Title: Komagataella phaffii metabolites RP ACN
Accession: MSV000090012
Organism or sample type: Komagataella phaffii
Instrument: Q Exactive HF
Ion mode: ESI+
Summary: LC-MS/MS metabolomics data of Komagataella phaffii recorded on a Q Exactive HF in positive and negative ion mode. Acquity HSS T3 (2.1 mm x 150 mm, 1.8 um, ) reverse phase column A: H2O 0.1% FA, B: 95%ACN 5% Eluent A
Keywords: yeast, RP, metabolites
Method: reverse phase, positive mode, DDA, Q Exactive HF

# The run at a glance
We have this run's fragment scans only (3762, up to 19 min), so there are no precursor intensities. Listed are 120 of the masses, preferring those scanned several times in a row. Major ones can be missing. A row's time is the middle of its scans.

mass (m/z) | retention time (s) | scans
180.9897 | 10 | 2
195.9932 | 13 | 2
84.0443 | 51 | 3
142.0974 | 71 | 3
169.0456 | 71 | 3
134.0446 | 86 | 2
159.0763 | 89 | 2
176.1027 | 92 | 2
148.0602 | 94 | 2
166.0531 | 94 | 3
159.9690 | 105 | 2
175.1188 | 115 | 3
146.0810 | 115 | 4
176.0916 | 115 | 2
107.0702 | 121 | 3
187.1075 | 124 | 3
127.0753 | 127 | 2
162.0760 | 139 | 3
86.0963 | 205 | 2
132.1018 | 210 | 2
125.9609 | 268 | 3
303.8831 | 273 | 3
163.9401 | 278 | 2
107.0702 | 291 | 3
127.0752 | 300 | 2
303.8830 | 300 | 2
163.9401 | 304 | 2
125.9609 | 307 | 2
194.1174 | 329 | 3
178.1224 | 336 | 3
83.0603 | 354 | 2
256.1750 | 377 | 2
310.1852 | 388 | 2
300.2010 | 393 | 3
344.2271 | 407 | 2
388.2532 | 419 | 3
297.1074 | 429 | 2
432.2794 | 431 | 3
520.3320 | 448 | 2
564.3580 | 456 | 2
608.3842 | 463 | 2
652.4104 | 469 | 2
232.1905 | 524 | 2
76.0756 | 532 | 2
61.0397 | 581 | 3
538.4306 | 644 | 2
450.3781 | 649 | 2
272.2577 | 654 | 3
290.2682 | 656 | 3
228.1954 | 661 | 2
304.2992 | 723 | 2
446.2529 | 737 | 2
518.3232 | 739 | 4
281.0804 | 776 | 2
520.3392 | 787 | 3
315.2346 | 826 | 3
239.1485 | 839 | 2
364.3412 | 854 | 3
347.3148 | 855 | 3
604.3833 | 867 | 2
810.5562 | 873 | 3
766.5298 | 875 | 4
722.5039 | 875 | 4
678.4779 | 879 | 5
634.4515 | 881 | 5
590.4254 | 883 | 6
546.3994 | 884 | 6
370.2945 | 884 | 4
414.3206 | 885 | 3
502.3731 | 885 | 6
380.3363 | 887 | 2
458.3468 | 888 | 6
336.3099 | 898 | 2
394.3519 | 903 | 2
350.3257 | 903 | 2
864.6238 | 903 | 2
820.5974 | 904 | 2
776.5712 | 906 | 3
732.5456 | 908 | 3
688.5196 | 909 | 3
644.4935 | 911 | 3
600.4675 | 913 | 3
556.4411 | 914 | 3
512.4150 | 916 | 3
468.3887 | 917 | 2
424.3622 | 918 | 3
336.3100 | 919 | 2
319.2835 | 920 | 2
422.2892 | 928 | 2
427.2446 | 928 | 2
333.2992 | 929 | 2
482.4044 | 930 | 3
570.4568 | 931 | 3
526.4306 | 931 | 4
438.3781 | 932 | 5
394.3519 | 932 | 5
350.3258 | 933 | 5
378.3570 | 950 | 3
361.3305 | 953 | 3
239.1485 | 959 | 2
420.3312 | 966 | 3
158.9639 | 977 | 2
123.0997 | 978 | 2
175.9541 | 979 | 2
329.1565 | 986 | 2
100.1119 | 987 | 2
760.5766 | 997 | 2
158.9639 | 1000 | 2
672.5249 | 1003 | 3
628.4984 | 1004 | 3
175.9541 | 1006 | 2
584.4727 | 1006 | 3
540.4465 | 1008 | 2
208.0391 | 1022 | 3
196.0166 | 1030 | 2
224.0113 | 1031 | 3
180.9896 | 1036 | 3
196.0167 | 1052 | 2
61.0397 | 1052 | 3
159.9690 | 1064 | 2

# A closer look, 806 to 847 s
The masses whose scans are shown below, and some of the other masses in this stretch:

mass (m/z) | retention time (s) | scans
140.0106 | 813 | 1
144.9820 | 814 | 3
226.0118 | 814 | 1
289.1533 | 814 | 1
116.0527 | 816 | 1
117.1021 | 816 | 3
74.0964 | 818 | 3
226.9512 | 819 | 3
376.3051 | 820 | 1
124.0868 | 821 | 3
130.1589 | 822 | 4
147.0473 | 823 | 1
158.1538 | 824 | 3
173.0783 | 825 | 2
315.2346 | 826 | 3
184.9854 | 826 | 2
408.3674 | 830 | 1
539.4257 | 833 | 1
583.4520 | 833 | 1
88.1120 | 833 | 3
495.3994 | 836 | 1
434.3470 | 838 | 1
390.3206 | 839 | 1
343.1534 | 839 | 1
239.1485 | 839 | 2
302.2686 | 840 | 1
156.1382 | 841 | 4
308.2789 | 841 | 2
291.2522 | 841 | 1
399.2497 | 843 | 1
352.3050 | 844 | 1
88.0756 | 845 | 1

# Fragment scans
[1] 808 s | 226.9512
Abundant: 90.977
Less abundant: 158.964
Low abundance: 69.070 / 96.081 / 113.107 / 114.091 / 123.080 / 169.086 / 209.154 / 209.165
Reads as salt cluster ion. Estimated probability 0.80.

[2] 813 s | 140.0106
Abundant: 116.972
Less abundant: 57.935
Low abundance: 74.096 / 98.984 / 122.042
Reads as inorganic or metal-containing ion. Estimated probability 0.80.

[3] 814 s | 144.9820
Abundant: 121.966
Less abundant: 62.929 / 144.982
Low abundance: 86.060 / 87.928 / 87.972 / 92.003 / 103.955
Reads as inorganic or metal-containing ion. A better scan would help confirm this. Estimated probability 0.78.

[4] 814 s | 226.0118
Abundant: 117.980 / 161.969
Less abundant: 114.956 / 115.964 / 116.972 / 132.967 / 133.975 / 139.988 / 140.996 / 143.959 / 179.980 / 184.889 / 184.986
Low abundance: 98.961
Reads as inorganic or metal-containing ion. Estimated probability 0.80.

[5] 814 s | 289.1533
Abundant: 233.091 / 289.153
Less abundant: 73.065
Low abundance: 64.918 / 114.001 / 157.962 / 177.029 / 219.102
Ion formula probably C12H27NaO4P+. Estimated probability 0.57.
Peaks: 73.065 C4H9O+; 177.029 C4H11NaO4P+; 233.091 C8H19NaO4P+; 289.153 C12H27NaO4P+ precursor
Ranked candidates for C12H27O4P [M+Na]+: butan-2-yl bis(2-methylpropyl) phosphate, CCC(C)OP(=O)(OCC(C)C)OCC(C)C: 0.46; none of these: 0.54

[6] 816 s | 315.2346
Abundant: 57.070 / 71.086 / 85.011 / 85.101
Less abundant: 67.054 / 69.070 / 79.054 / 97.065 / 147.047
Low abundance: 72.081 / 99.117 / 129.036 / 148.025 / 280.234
Formula candidates: C18H35O2S+, score 0.72. If C18H35O2S+: peaks explained: 147.047 C6H11O2S+, 129.036 C6H9OS+, 99.117 C7H15+, 97.065 C6H9O+, 85.101 C6H13+, 85.011 C4H5S+, 79.054 C6H7+, 71.086 C5H11+, 69.070 C5H9+, 67.054 C5H7+, 57.070 C4H9+. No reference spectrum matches.

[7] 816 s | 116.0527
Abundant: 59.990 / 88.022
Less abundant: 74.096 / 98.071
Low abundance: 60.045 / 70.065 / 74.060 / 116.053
Likely formula C5H9NS ([M+H]+, ion C5H10NS+). Estimated probability 0.89.
Peaks: 59.990 CH2NS+; 70.065 C4H8N+; 88.022 C3H6NS+; 116.053 C5H10NS+ precursor
Ranked candidates for C5H9NS [M+H]+: Butyl isothiocyanate, CCCCN=C=S: 0.21; butyl thiocyanate, CCCCSC#N: 0.07; 2-isothiocyanatobutane, CCC(C)N=C=S: 0.05; none of these: 0.67

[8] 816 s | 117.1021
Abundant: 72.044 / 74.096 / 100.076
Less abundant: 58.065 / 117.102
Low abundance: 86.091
[M+H]+ of C5H12N2O, probably 1,1-diethylurea, CCN(CC)C(N)=O. Estimated probability 0.75. Class: Organic carbonic acids and derivatives.
Peaks: 58.065 C3H8N+; 72.044 C3H6NO+; 74.096 C4H12N+; 100.076 C5H10NO+; 117.102 C5H13N2O+ precursor
Ranked candidates for C5H12N2O [M+H]+: 1,1-diethylurea, CCN(CC)C(N)=O: 0.75; none of these: 0.25

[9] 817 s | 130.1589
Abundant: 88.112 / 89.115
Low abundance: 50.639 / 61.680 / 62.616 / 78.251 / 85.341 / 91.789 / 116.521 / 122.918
Composition C8H20N+; not identified further. Much of the strong signal is not assigned to this ion.

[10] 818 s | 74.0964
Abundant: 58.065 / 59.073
Composition C4H12N+; not identified further. Possibly formed in the source. Estimated probability 1.00.
Peaks: 58.065 C3H8N+

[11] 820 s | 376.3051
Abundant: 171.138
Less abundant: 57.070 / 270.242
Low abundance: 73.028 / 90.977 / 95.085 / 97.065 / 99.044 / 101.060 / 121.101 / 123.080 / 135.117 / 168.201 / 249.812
Ion formula probably C20H42NO5+. Estimated probability 0.79.
Peaks: 57.070 C4H9+; 73.028 C3H5O2+; 171.138 C10H19O2+; 270.242 C16H32NO2+

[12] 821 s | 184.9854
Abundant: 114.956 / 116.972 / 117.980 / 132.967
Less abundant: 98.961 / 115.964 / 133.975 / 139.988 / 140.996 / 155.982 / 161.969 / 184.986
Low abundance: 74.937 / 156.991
Reads as inorganic or metal-containing ion. Estimated probability 0.80.

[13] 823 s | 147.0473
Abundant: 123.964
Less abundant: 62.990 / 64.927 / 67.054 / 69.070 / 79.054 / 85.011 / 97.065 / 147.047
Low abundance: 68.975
Small ions: 97.065 C6H9O+, 69.070 C5H9+, 67.054 C5H7+. Formula: undetermined. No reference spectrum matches.

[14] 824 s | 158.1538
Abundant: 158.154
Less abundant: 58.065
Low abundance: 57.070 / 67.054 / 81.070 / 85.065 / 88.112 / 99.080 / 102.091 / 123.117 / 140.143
Tentatively 2,2,6,6-Tetramethyl-4-piperidinol, CC1(C)CC(O)CC(C)(C)N1 (C9H19NO, [M+H]+). Estimated probability 0.63.
Peaks: 57.070 C4H9+; 58.065 C3H8N+; 81.070 C6H9+; 85.065 C5H9O+; 99.080 C6H11O+; 102.091 C5H12NO+; 123.117 C9H15+; 158.154 C9H20NO+ precursor
Ranked candidates for C9H19NO [M+H]+: 2,2,6,6-Tetramethyl-4-piperidinol, CC1(C)CC(O)CC(C)(C)N1: 0.63; none of these: 0.37

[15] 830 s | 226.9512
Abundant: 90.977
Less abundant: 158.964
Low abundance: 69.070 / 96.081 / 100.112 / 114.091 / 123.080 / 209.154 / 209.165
Reads as salt cluster ion. Estimated probability 0.97.

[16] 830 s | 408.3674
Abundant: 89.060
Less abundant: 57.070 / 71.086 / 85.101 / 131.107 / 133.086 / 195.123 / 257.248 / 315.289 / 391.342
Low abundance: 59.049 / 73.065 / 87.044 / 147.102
[M+NH4]+ of C22H46O5; a weak lead is 2-[2-[2-(2-tetradecoxyethoxy)ethoxy]ethoxy]ethanol, CCCCCCCCCCCCCCOCCOCCOCCOCCO or something close to it. Estimated probability 0.52.
Peaks: 57.070 C4H9+; 59.049 C3H7O+; 71.086 C5H11+; 73.065 C4H9O+; 85.101 C6H13+; 87.044 C4H7O2+; 131.107 C7H15O2+; 147.102 C7H15O3+; 195.123 C8H19O5+; 315.289 C19H39O3+; 391.342 C22H47O5+
Ranked candidates for C22H46O5 [M+NH4]+: 2-[2-[2-(2-tetradecoxyethoxy)ethoxy]ethoxy]ethanol, CCCCCCCCCCCCCCOCCOCCOCCOCCO: 0.39; none of these: 0.61

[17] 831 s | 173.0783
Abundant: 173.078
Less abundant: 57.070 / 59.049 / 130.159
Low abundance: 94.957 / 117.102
Ion formula probably C6H14NaO4+. Estimated probability 0.87.
Peaks: 57.070 C4H9+; 59.049 C3H7O+; 173.078 C6H14NaO4+ precursor
Ranked candidates for C6H14O4 [M+Na]+: Triethylene glycol, OCCOCCOCCO: 0.35; none of these: 0.65

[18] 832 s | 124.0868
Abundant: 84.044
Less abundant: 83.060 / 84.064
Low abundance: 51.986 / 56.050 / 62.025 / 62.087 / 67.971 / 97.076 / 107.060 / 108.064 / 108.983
Ion formula probably C6H10N3+. A better scan would help confirm this. Much of the strong signal is not assigned to this ion.

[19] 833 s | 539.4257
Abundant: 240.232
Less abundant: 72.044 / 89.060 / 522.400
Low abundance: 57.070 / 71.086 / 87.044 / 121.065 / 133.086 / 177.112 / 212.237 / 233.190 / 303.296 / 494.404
Precursor loses NH3 to 522.400. Formula candidates: C27H59N2O8+, score 0.79. If C27H59N2O8+: assigned product ions: 522.400 C27H56NO8+, 240.232 C15H30NO+, 72.044 C3H6NO+, 71.086 C5H11+, 57.070 C4H9+. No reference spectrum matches.

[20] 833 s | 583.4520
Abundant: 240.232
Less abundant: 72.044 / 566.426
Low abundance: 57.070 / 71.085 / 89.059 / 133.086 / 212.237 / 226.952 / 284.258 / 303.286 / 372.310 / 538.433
Precursor loses NH3 to 566.426. Formula candidates: C29H63N2O9+, score 0.80. If C29H63N2O9+: assigned product ions: 566.426 C29H60NO9+, 240.232 C15H30NO+, 72.044 C3H6NO+. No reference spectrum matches.

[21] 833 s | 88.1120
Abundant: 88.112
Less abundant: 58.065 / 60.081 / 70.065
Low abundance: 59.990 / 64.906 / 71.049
Likely formula C5H13N ([M+H]+, ion C5H14N+).

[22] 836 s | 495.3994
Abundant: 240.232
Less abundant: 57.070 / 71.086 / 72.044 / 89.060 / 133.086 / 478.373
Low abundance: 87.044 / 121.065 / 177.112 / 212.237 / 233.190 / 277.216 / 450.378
Precursor loses NH3 to 478.373. Small ions: 133.086 C6H13O3+, 121.065 C8H9O+, 89.060 C4H9O2+, 87.044 C4H7O2+, 72.044 C3H6NO+, 71.086 C5H11+, 57.070 C4H9+. Formula candidates: C25H55N2O7+, score 0.40. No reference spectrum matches.

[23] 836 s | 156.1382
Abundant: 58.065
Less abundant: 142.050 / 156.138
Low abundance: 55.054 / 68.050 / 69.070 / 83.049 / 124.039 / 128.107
[M+H]+ of C9H17NO, probably Triacetonamine, CC1(C)CC(=O)CC(C)(C)N1. Estimated probability 0.80.
Peaks: 58.065 C3H8N+; 83.049 C5H7O+; 156.138 C9H18NO+ precursor
Ranked candidates for C9H17NO [M+H]+: Triacetonamine, CC1(C)CC(=O)CC(C)(C)N1: 0.80; none of these: 0.20

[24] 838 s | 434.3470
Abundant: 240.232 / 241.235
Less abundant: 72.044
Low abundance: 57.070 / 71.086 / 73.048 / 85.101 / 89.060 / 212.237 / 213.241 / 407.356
Likely formula C23H47NO6 ([M+H]+, ion C23H48NO6+).

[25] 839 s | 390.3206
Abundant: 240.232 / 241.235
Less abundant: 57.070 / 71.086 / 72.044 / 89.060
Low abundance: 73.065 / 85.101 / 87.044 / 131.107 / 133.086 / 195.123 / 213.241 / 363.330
Small ions: 89.060 C4H9O2+, 85.101 C6H13+, 72.044 C3H6NO+, 71.086 C5H11+, 57.070 C4H9+. Formula: undetermined. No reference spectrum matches.

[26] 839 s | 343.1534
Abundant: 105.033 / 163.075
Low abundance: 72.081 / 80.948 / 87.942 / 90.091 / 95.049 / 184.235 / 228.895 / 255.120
Tentatively Di(propylene glycol) dibenzoate, CC(COCC(C)OC(=O)c1ccccc1)OC(=O)c1ccccc1 (C20H22O5, [M+H]+). Estimated probability 0.60.
Peaks: 105.033 C7H5O+; 163.075 C10H11O2+
Ranked candidates for C20H22O5 [M+H]+: Di(propylene glycol) dibenzoate, CC(COCC(C)OC(=O)c1ccccc1)OC(=O)c1ccccc1: 0.60; 2-(2-benzoyloxypropoxy)propyl benzoate, CC(COC(=O)c1ccccc1)OCC(C)OC(=O)c1ccccc1: 0.11; 3-(3-benzoyloxypropoxy)propyl benzoate, O=C(OCCCOCCCOC(=O)c1ccccc1)c1ccccc1: 0.10; 2-(1-benzoyloxypropan-2-yloxy)propyl benzoate, CC(COC(=O)c1ccccc1)OC(C)COC(=O)c1ccccc1: 0.09; none of these: 0.10

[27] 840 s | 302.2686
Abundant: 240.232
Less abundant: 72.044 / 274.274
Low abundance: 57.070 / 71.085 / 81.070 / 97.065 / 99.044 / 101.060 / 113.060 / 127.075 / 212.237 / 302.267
Likely formula C17H35NO3 ([M+H]+, ion C17H36NO3+). Estimated probability 0.92.
Peaks: 57.070 C4H9+; 72.044 C3H6NO+; 212.237 C14H30N+; 240.232 C15H30NO+; 274.274 C16H36NO2+; 302.267 C17H36NO3+ precursor

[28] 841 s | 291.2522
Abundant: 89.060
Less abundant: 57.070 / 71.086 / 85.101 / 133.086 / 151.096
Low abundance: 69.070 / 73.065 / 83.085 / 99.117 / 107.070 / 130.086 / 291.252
[M+H]+ of C16H34O4; a weak lead is 2-[2-(2-decoxyethoxy)ethoxy]ethanol, CCCCCCCCCCOCCOCCOCCO or something close to it. Estimated probability 0.54. Class: Organooxygen compounds.
Peaks: 57.070 C4H9+; 71.086 C5H11+; 85.101 C6H13+; 107.070 C4H11O3+; 151.096 C6H15O4+; 291.252 C16H35O4+ precursor

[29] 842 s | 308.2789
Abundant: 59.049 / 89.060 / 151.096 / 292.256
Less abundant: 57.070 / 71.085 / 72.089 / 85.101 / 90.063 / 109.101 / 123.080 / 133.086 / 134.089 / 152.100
Appears at about the same time as scan 28, and together they fit one molecule, C16H34O4, as [M+H]+ there and [M+NH4]+ here. So this ion is probably C16H38NO4+.
Peaks: 57.070 C4H9+; 59.049 C3H7O+; 71.085 C5H11+; 85.101 C6H13+; 109.101 C8H13+; 123.080 C8H11O+; 151.096 C6H15O4+
Ranked candidates for C16H34O4 [M+NH4]+: 2-[2-(2-decoxyethoxy)ethoxy]ethanol, CCCCCCCCCCOCCOCCOCCO: 0.25; none of these: 0.75

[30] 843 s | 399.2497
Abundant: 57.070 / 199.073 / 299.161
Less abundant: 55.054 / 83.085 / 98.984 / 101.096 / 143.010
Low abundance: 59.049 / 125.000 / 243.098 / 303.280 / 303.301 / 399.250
C18H39O7P, seen as [M+H]+; assigned to Tri(butoxyethyl)phosphate, CCCCOCCOP(=O)(OCCOCCCC)OCCOCCCC. Estimated probability 0.97.
Peaks: 55.054 C4H7+; 57.070 C4H9+ (piece *CCCC); 59.049 C3H7O+; 83.085 C6H11+; 98.984 H4O4P+; 101.096 C6H13O+ (piece *CCOCCCC); 125.000 C2H6O4P+; 143.010 C2H8O5P+; 199.073 C6H16O5P+; 243.098 C8H20O6P+; 299.161 C12H28O6P+ (piece *OP(=O)(OCCOCCCC)OCCOCCCC); 399.250 C18H40O7P+ precursor
Ranked candidates for C18H39O7P [M+H]+: Tri(butoxyethyl)phosphate, CCCCOCCOP(=O)(OCCOCCCC)OCCOCCCC: 0.97; none of these: 0.03

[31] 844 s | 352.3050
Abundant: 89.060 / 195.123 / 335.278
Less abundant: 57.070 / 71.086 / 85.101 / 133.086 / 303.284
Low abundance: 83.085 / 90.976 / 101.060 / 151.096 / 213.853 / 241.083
[M+NH4]+ of C18H38O5; a weak lead is 2-[2-[2-(2-decoxyethoxy)ethoxy]ethoxy]ethanol, CCCCCCCCCCOCCOCCOCCOCCO or something close to it. Estimated probability 0.59. Class: Organooxygen compounds.
Peaks: 57.070 C4H9+; 71.086 C5H11+; 83.085 C6H11+; 85.101 C6H13+; 101.060 C5H9O2+; 151.096 C6H15O4+; 195.123 C8H19O5+; 335.278 C18H39O5+

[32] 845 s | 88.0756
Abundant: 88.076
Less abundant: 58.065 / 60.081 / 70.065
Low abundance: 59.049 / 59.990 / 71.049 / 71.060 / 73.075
Likely formula C4H9NO ([M+H]+, ion C4H10NO+). A better scan would help confirm this. Estimated probability 0.91.
Peaks: 58.065 C3H8N+; 59.049 C3H7O+; 60.081 C3H10N+; 70.065 C4H8N+; 71.049 C4H7O+; 88.076 C4H10NO+ precursor
Ranked candidates for C4H9NO [M+H]+: Morpholine, C1COCCN1: 0.31; 1,3-dimethylaziridin-2-ol, CC1C(O)N1C: 0.11; 1-ethylaziridin-2-ol, CCN1CC1O: 0.08; 2-(1-Aziridinyl)ethanol, OCCN1CC1: 0.05; none of these: 0.45

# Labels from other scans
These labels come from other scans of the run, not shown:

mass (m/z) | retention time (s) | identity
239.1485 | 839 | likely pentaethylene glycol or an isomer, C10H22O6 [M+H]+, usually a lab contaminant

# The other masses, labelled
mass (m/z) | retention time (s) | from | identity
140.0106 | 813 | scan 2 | probably an inorganic or metal-containing ion
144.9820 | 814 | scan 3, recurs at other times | probably an inorganic or metal-containing ion (perhaps background, or a peak's tail)
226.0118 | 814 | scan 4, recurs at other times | probably an inorganic or metal-containing ion (perhaps background, or a peak's tail)
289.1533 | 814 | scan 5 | tentatively C12H27NaO4P+
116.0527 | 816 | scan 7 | probably C5H9NS [M+H]+
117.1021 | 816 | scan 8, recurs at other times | likely 1,1-diethylurea, C5H12N2O [M+H]+, usually a lab contaminant (perhaps background, or a peak's tail)
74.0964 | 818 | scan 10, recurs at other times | C4H12N+ (perhaps background, or a peak's tail)
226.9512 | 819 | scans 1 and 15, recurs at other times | probably a salt cluster ion (perhaps background, or a peak's tail)
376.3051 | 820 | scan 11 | tentatively C20H42NO5+
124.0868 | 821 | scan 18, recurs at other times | tentatively C6H10N3+ (the spectrum may be mixed) (perhaps background, or a peak's tail)
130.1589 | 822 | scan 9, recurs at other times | probably C8H20N+ (the spectrum may be mixed) (perhaps background, or a peak's tail)
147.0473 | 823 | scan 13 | not assigned
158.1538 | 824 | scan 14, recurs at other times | tentatively 2,2,6,6-Tetramethyl-4-piperidinol, C9H19NO [M+H]+, usually a lab contaminant (perhaps background, or a peak's tail)
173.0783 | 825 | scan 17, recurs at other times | tentatively C6H14NaO4+ (perhaps background, or a peak's tail)
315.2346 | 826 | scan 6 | not assigned
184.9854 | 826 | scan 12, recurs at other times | probably an inorganic or metal-containing ion (perhaps background, or a peak's tail)
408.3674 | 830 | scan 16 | tentatively 2-[2-[2-(2-tetradecoxyethoxy)ethoxy]ethoxy]ethanol or an isomer, C22H46O5 [M+NH4]+, usually a lab contaminant
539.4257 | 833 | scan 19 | not assigned
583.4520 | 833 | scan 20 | not assigned
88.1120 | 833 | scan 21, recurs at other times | probably C5H13N [M+H]+ (perhaps background, or a peak's tail)
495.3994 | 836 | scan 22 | not assigned
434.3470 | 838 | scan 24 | probably C23H47NO6 [M+H]+
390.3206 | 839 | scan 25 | not assigned
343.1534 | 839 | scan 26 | tentatively Di(propylene glycol) dibenzoate, C20H22O5 [M+H]+, usually a lab contaminant
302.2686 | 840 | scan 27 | probably C17H35NO3 [M+H]+
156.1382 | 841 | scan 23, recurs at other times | likely Triacetonamine, C9H17NO [M+H]+, usually a lab contaminant (perhaps background, or a peak's tail)
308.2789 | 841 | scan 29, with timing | probably [M+NH4]+ of the molecule that gives 291.2522 (tentatively 2-[2-(2-decoxyethoxy)ethoxy]ethanol or an isomer), usually a lab contaminant
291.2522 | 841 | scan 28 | tentatively 2-[2-(2-decoxyethoxy)ethoxy]ethanol or an isomer, C16H34O4 [M+H]+, usually a lab contaminant
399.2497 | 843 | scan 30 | Tri(butoxyethyl)phosphate, C18H39O7P [M+H]+, usually a lab contaminant
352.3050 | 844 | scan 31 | tentatively 2-[2-[2-(2-decoxyethoxy)ethoxy]ethoxy]ethanol or an isomer, C18H38O5 [M+NH4]+, usually a lab contaminant
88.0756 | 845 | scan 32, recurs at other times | probably C4H9NO [M+H]+ (perhaps background, or a peak's tail)

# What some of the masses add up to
- At 841 s, 2 masses probably come from one molecule, tentatively 2-[2-(2-decoxyethoxy)ethoxy]ethanol or an isomer (C16H34O4), usually a lab contaminant: 291.2522 [M+H]+ and 308.2789 [M+NH4]+.